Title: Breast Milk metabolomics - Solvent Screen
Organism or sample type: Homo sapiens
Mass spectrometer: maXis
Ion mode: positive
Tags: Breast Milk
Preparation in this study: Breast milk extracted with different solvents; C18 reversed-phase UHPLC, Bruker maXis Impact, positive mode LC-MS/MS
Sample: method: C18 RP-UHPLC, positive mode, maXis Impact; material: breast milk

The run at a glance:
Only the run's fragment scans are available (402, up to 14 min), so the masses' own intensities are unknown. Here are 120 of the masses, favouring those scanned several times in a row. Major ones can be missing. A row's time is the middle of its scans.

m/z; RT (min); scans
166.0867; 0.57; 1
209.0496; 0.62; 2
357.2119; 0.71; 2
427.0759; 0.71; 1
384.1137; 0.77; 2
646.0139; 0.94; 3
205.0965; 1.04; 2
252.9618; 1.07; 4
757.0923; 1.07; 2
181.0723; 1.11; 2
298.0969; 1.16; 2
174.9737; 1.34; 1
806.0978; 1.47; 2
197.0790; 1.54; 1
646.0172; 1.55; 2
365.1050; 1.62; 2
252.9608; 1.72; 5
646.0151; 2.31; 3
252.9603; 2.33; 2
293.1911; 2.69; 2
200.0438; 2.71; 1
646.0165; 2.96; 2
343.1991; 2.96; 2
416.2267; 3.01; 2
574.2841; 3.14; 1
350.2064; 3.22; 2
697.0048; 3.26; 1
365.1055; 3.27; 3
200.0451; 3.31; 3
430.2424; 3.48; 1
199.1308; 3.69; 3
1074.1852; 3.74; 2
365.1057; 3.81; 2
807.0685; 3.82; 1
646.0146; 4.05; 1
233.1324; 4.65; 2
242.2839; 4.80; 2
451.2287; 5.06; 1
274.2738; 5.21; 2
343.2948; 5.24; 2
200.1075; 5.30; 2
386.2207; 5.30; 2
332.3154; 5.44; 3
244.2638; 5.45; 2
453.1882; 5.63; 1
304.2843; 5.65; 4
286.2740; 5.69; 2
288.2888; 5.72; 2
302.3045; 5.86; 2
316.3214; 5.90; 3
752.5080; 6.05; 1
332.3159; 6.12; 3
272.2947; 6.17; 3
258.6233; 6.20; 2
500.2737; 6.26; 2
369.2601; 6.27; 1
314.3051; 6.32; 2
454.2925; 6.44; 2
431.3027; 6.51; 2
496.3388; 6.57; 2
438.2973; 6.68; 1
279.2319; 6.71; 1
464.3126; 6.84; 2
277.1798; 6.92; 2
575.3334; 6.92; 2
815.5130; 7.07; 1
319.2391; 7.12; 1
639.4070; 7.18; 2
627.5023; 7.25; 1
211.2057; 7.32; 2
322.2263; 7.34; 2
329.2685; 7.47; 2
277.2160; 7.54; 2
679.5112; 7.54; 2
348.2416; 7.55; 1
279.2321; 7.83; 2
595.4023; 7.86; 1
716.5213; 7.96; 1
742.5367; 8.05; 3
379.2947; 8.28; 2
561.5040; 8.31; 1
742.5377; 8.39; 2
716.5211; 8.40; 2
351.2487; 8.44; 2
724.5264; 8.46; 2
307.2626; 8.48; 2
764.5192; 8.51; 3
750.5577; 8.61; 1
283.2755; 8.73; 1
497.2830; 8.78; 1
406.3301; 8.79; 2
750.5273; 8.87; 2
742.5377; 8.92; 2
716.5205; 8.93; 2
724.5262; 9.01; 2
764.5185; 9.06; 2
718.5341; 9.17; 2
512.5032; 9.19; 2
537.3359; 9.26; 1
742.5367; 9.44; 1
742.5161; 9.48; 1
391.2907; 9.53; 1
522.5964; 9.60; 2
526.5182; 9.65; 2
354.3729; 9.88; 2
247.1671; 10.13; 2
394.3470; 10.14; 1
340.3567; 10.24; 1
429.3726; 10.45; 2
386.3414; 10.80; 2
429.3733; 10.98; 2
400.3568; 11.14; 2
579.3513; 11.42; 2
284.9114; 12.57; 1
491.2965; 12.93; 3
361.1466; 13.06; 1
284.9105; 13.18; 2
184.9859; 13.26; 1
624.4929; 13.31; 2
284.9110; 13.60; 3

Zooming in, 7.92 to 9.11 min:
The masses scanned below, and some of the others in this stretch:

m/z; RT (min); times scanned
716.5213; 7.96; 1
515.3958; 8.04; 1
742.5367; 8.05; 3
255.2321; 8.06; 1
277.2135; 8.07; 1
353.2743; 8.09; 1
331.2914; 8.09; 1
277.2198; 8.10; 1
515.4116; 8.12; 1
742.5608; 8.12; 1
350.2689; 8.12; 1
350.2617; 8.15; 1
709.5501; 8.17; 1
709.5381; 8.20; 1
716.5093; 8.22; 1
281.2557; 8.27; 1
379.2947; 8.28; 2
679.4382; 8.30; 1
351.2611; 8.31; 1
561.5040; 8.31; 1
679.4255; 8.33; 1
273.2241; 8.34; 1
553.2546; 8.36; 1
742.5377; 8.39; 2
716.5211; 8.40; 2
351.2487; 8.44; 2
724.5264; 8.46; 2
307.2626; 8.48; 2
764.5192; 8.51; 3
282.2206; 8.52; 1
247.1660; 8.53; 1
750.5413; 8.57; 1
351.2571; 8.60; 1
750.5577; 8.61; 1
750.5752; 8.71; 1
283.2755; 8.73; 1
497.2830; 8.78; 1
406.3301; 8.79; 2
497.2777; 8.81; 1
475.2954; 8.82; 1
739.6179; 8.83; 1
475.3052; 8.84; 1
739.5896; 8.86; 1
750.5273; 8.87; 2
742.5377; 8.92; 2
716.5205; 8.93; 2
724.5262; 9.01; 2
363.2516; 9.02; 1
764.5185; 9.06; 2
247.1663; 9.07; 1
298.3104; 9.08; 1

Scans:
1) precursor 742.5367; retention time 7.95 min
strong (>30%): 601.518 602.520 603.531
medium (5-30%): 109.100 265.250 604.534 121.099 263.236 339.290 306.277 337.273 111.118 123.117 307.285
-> Ion formula C41H77NO8P+; adduct and structure open. (p = 0.99). Likely class: Glycerophospholipids.
Peak assignments: 601.518: C39H69O4+ (loss of C2H8NO4P); 339.290: C21H39O3+; 337.273: C21H37O3+; 306.277: C20H36NO+; 265.250: C18H33O+; 263.236: C18H31O+; 123.117: C9H15+; 111.118: C8H15+; 109.100: C8H13+

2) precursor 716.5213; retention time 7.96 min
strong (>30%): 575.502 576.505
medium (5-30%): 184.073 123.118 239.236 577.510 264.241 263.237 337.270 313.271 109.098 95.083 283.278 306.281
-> Ion formula C39H75NO8P+; adduct and structure open. (p = 0.99).
Peak assignments: 575.502: C37H67O4+ (loss of C2H8NO4P); 313.271: C19H37O3+; 306.281: C20H36NO+; 263.237: C18H31O+; 239.236: C16H31O+; 184.073: C5H15NO4P+; 123.118: C9H15+

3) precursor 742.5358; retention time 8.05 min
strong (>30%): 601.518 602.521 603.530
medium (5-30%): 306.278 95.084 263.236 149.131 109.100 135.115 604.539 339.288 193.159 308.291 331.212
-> PE 36:3, C41H76NO8P, [M+H]+; phosphatidylethanolamine by its class-specific fragments.
Peak assignments: 601.518: C39H69O4+ (loss of C2H8NO4P); 339.288: C21H39O3+; 306.278: C20H36NO+; 263.236: C18H31O+; 193.159: C13H21O+; 149.131: C11H17+; 135.115: C10H15+; 109.100: C8H13+

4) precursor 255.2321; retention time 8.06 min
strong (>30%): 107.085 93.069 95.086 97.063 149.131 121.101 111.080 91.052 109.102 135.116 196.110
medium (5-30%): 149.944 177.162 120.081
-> Formula candidates: C16H31O2+, score 0.59. Under C16H31O2+: fragment formulas: 135.116 C10H15+, 121.101 C9H13+, 111.080 C7H11O+, 109.102 C8H13+, 107.085 C8H11+, 97.063 C6H9O+, 95.086 C7H11+, 93.069 C7H9+. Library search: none.

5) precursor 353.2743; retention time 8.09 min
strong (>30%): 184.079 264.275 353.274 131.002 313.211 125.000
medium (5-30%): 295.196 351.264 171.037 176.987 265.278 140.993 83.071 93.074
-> No confident formula. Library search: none.

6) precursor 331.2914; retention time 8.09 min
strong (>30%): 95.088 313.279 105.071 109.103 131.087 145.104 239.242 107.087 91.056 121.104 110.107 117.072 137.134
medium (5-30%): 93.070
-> Mass differences fit H2O to 313.279. Small ions: 93.070 C7H9+. No confident formula. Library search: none.

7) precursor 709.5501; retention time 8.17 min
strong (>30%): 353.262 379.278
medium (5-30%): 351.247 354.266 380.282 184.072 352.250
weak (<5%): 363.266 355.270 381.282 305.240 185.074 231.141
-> Formula candidates: C37H78N2O8P+, score 0.11. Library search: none.

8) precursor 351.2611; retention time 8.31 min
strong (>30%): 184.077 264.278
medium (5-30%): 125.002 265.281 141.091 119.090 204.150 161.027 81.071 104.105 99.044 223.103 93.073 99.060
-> Small ions: 81.071 C6H9+. No confident formula. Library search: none.

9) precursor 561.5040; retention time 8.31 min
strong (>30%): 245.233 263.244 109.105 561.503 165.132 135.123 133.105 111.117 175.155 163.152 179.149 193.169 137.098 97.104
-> Small ions: 137.098 C9H13O+, 111.117 C8H15+. No confident formula. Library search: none.

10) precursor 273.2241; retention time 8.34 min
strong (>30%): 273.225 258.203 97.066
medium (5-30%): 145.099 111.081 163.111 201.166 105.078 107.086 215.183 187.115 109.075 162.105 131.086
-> Small ions: 131.086 C10H11+, 107.086 C8H11+. No confident formula. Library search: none.

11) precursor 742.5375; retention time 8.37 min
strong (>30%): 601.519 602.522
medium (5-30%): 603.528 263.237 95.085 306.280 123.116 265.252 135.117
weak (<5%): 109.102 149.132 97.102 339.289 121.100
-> Level 3: PE 36:3 | C41H76NO8P | [M+H]+.
Peak assignments: 601.519: C39H69O4+ (loss of C2H8NO4P); 339.289: C21H39O3+; 306.280: C20H36NO+; 265.252: C18H33O+; 263.237: C18H31O+; 149.132: C11H17+; 135.117: C10H15+; 123.116: C9H15+; 121.100: C9H13+; 109.102: C8H13+; 97.102: C7H13+; 95.085: C7H11+

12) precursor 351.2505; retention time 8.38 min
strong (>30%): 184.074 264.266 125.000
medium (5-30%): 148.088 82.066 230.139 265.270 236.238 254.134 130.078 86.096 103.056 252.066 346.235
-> Small ions: 86.096 C5H12N+, 82.066 C5H8N+. No confident formula. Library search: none.

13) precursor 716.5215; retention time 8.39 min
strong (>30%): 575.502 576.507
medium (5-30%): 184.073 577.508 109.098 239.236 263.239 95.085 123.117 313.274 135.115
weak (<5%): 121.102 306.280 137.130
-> Ion formula C39H75NO8P+; adduct and structure open. (p = 1.00). Likely class: Glycerophospholipids.
Peak assignments: 575.502: C37H67O4+ (loss of C2H8NO4P); 313.274: C19H37O3+; 306.280: C20H36NO+; 263.239: C18H31O+; 239.236: C16H31O+; 184.073: C5H15NO4P+; 123.117: C9H15+; 121.102: C9H13+; 95.085: C7H11+

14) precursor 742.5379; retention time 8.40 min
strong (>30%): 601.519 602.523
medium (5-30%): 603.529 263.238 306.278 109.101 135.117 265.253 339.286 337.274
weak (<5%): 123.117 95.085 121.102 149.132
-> PE 36:3, C41H76NO8P, [M+H]+; phosphatidylethanolamine by its class-specific fragments. Sum composition; the individual chains are not resolved.
Peak assignments: 601.519: C39H69O4+ (loss of C2H8NO4P); 339.286: C21H39O3+; 337.274: C21H37O3+; 306.278: C20H36NO+; 265.253: C18H33O+; 263.238: C18H31O+; 135.117: C10H15+; 123.117: C9H15+; 121.102: C9H13+; 109.101: C8H13+; 95.085: C7H11+

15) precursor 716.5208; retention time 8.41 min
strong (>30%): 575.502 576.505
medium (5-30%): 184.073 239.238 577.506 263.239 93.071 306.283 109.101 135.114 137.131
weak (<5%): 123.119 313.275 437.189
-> Ion formula C39H75NO8P+; adduct and structure open. (p = 1.00).
Peak assignments: 575.502: C37H67O4+ (loss of C2H8NO4P); 313.275: C19H37O3+; 263.239: C18H31O+; 239.238: C16H31O+; 184.073: C5H15NO4P+; 137.131: C10H17+; 109.101: C8H13+; 93.071: C7H9+

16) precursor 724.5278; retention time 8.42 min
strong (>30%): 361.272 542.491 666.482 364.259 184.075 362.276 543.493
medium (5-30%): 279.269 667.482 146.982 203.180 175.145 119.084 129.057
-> Ion formula C41H75NO7P+; adduct and structure open. (p = 0.99).
Peak assignments: 666.482: C38H69NO6P+ (loss of C3H6O); 542.491: C36H64NO2+ (loss of C5H11O5P); 364.259: C18H39NO4P+; 361.272: C23H37O3+; 279.269: C19H35O+; 203.180: C15H23+; 184.075: C12H10NO+; 119.084: C9H11+

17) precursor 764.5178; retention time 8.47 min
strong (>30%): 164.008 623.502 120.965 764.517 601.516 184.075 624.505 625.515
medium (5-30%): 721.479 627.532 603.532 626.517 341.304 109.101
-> Ion formula C41H76NNaO8P+; adduct and structure open. (p = 0.98). Likely class: Glycerophospholipids.
Peak assignments: 764.517: C41H76NNaO8P+ (precursor); 721.479: C39H71NaO8P+ (loss of C2H5N); 627.532: C39H72NaO4+ (loss of C2H4NO4P); 341.304: C21H41O3+; 164.008: C2H8NNaO4P+; 109.101: C8H13+

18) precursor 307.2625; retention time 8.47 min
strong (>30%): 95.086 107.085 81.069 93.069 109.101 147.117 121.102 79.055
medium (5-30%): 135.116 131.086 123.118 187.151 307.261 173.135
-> Ion formula C20H35O2+; adduct and structure open. (p = 0.99).
Peak assignments: 307.261: C20H35O2+ (precursor); 147.117: C11H15+ (loss of C9H20O2); 135.116: C10H15+ (loss of C10H20O2); 131.086: C10H11+; 121.102: C9H13+ (loss of C11H22O2); 109.101: C8H13+ (loss of C12H22O2); 107.085: C8H11+; 95.086: C7H11+; 93.069: C7H9+; 81.069: C6H9+; 79.055: C6H7+

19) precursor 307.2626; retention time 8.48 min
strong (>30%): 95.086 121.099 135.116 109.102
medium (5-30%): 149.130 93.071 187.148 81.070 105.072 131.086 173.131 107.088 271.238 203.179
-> Ion formula C20H35O2+; adduct and structure open. (p = 1.00).
Peak assignments: 203.179: C15H23+ (loss of C5H12O2); 135.116: C10H15+ (loss of C10H20O2); 131.086: C10H11+; 109.102: C8H13+ (loss of C12H22O2); 95.086: C7H11+; 93.071: C7H9+; 81.070: C6H9+

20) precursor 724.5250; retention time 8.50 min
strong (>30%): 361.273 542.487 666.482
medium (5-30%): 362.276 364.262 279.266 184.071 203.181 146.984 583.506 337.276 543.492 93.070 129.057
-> Ion formula C41H75NO7P+; adduct and structure open. (p = 0.99).
Peak assignments: 666.482: C38H69NO6P+ (loss of C3H6O); 583.506: C39H67O3+ (loss of C2H8NO4P); 361.273: C23H37O3+; 279.266: C19H35O+; 203.181: C15H23+; 146.984: C4H4O4P+; 93.070: C7H9+

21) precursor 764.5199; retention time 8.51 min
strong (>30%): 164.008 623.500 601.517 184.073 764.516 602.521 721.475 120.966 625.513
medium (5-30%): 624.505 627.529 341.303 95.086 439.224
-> Ion formula C41H76NNaO8P+; adduct and structure open. (p = 0.98). Likely class: Glycerophospholipids.
Peak assignments: 764.516: C41H76NNaO8P+ (precursor); 721.475: C39H71NaO8P+ (loss of C2H5N); 627.529: C39H72NaO4+ (loss of C2H4NO4P); 623.500: C39H68NaO4+ (loss of C2H8NO4P); 341.303: C21H41O3+; 164.008: C2H8NNaO4P+; 95.086: C7H11+

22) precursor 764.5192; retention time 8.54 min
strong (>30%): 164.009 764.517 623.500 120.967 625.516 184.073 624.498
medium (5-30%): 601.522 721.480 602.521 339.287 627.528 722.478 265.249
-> Ion formula C41H76NNaO8P+; adduct and structure open. (p = 0.98). Likely class: Glycerophospholipids.
Peak assignments: 764.517: C41H76NNaO8P+ (precursor); 722.478: C38H70NNaO8P+ (loss of C3H6); 721.480: C39H71NaO8P+ (loss of C2H5N); 265.249: C16H34NaO+; 164.009: C2H8NNaO4P+; 120.967: C2H2O4P+

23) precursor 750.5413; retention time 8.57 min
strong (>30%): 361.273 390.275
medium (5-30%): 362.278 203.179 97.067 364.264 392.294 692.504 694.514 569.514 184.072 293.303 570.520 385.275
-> Ion formula C43H77NO7P+; adduct and structure open. (p = 0.96).
Peak assignments: 694.514: C40H73NO6P+ (loss of C3H4O); 692.504: C40H71NO6P+ (loss of C3H6O); 385.275: C25H37O3+; 361.273: C23H37O3+; 203.179: C15H23+; 184.072: C5H15NO4P+

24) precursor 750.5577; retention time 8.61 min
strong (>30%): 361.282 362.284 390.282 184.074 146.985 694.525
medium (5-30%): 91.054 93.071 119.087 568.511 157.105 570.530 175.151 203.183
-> Small ions: 93.071 C7H9+, 91.054 C7H7+. Often a marker: 91.054 (benzyl or tropylium); isomers are possible. No confident formula. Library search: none.

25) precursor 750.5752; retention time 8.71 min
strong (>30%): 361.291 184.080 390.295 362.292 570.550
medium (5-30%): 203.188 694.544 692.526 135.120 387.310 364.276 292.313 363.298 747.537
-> No confident formula. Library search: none.

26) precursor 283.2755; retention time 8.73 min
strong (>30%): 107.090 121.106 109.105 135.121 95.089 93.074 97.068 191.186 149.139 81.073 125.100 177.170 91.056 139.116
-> No confident formula. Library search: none.

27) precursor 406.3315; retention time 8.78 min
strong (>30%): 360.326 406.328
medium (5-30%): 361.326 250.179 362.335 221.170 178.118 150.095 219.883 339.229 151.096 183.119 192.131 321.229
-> Ion formula C25H44NO3+; adduct and structure open. (p = 0.93).
Peak assignments: 406.328: C25H44NO3+ (precursor); 360.326: C24H42NO+ (loss of CH2O2); 250.179: C15H24NO2+ (loss of C10H20O)

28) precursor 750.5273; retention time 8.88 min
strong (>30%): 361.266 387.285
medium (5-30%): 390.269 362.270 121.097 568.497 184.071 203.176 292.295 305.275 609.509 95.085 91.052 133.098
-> Mass differences fit C2H8NO4P to 609.509. No confident formula. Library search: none.

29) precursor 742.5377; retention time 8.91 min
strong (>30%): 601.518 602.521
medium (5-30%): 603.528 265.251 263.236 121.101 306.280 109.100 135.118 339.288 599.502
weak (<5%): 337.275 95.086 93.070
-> Fragments are those of a phosphatidylethanolamine. Mass fits PE 36:3, C41H76NO8P, as [M+H]+. Only the total of carbons and double bonds is known.
Peak assignments: 601.518: C39H69O4+ (loss of C2H8NO4P); 599.502: C39H67O4+; 339.288: C21H39O3+; 337.275: C21H37O3+; 306.280: C20H36NO+; 265.251: C18H33O+; 263.236: C18H31O+; 135.118: C10H15+; 121.101: C9H13+; 109.100: C8H13+; 95.086: C7H11+

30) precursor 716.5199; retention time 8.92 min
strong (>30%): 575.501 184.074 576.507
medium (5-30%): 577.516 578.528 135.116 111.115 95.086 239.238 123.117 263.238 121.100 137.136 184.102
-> Ion formula C39H75NO8P+; adduct and structure open. (p = 0.97).
Peak assignments: 577.516: C37H69O4+ (loss of C2H6NO4P); 575.501: C37H67O4+ (loss of C2H8NO4P); 263.238: C18H31O+; 239.238: C16H31O+; 135.116: C10H15+; 123.117: C9H15+; 121.100: C9H13+; 111.115: C8H15+; 95.086: C7H11+

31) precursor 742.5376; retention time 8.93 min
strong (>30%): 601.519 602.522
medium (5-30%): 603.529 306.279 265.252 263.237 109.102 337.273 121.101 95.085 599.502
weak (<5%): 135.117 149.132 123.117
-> Lipid: PE 36:3 (C41H76NO8P, [M+H]+).
Peak assignments: 601.519: C39H69O4+ (loss of C2H8NO4P); 599.502: C39H67O4+; 337.273: C21H37O3+; 306.279: C20H36NO+; 265.252: C18H33O+; 263.237: C18H31O+; 149.132: C11H17+; 135.117: C10H15+; 123.117: C9H15+; 121.101: C9H13+; 109.102: C8H13+; 95.085: C7H11+

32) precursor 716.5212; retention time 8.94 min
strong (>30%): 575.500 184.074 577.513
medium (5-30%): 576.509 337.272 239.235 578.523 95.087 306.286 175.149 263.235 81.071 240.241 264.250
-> Ion formula C39H75NO8P+; adduct and structure open. (p = 0.99). Likely class: Glycerophospholipids.
Peak assignments: 576.509: C33H71NO4P+ (loss of C6H4O4); 575.500: C37H67O4+ (loss of C2H8NO4P); 337.272: C21H37O3+; 263.235: C18H31O+; 239.235: C16H31O+; 175.149: C13H19+; 81.071: C6H9+

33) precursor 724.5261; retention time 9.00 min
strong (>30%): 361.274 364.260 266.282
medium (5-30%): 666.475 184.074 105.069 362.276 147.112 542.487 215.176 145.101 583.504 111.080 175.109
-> Ion formula C41H75NO7P+; adduct and structure open. (p = 0.99).
Peak assignments: 583.504: C39H67O3+ (loss of C2H8NO4P); 361.274: C23H37O3+; 266.282: C18H36N+; 145.101: C11H13+; 111.080: C7H11O+; 105.069: C8H9+

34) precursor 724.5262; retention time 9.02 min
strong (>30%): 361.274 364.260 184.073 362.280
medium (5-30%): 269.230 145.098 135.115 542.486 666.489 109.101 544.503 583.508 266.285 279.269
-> Ion formula C41H75NO7P+; adduct and structure open. (p = 0.99).
Peak assignments: 666.489: C38H69NO6P+ (loss of C3H6O); 583.508: C39H67O3+ (loss of C2H8NO4P); 361.274: C23H37O3+; 279.269: C19H35O+; 266.285: C18H36N+; 184.073: C5H15NO4P+; 135.115: C10H15+; 109.101: C8H13+

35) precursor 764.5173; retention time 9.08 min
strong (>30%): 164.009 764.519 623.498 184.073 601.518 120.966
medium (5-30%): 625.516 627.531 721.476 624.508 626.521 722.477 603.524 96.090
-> Ion formula C41H76NNaO8P+; adduct and structure open. (p = 0.98).
Peak assignments: 764.519: C41H76NNaO8P+ (precursor); 722.477: C38H70NNaO8P+ (loss of C3H6); 721.476: C39H71NaO8P+ (loss of C2H5N); 627.531: C39H72NaO4+ (loss of C2H4NO4P); 623.498: C39H68NaO4+ (loss of C2H8NO4P); 164.009: C2H8NNaO4P+

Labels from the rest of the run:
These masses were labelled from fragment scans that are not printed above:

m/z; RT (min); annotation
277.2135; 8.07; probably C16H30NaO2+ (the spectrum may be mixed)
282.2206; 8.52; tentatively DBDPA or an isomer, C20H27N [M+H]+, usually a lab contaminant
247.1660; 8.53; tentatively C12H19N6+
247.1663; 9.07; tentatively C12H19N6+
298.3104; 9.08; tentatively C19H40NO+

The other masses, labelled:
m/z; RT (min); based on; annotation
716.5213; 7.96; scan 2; C39H75NO8P+
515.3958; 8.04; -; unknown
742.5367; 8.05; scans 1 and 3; PE 36:3, C41H76NO8P [M+H]+
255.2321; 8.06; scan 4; unknown
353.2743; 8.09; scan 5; unknown
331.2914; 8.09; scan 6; unknown
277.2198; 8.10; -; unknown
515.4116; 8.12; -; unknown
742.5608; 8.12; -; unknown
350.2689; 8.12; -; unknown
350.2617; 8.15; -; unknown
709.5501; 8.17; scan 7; unknown
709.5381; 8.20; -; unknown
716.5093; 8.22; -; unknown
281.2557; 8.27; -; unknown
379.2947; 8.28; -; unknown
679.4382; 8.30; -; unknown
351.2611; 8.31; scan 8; unknown
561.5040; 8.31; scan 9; unknown
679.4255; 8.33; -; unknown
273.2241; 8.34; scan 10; unknown
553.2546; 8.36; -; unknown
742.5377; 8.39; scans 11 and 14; PE 36:3, C41H76NO8P [M+H]+
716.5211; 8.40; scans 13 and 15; C39H75NO8P+
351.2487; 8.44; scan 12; unknown
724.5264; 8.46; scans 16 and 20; C41H75NO7P+
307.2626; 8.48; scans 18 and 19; C20H35O2+
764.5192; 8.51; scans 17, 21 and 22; C41H76NNaO8P+
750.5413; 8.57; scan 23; C43H77NO7P+
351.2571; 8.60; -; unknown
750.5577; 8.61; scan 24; unknown
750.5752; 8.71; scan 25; unknown
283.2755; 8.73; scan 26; unknown
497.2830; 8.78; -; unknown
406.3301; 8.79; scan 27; C25H44NO3+
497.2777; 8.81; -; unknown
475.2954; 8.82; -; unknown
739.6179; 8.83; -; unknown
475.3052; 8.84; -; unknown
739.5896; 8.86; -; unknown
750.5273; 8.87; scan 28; unknown
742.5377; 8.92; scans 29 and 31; PE 36:3, C41H76NO8P [M+H]+
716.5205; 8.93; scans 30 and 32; C39H75NO8P+
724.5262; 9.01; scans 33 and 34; C41H75NO7P+
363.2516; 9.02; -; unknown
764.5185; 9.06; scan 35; C41H76NNaO8P+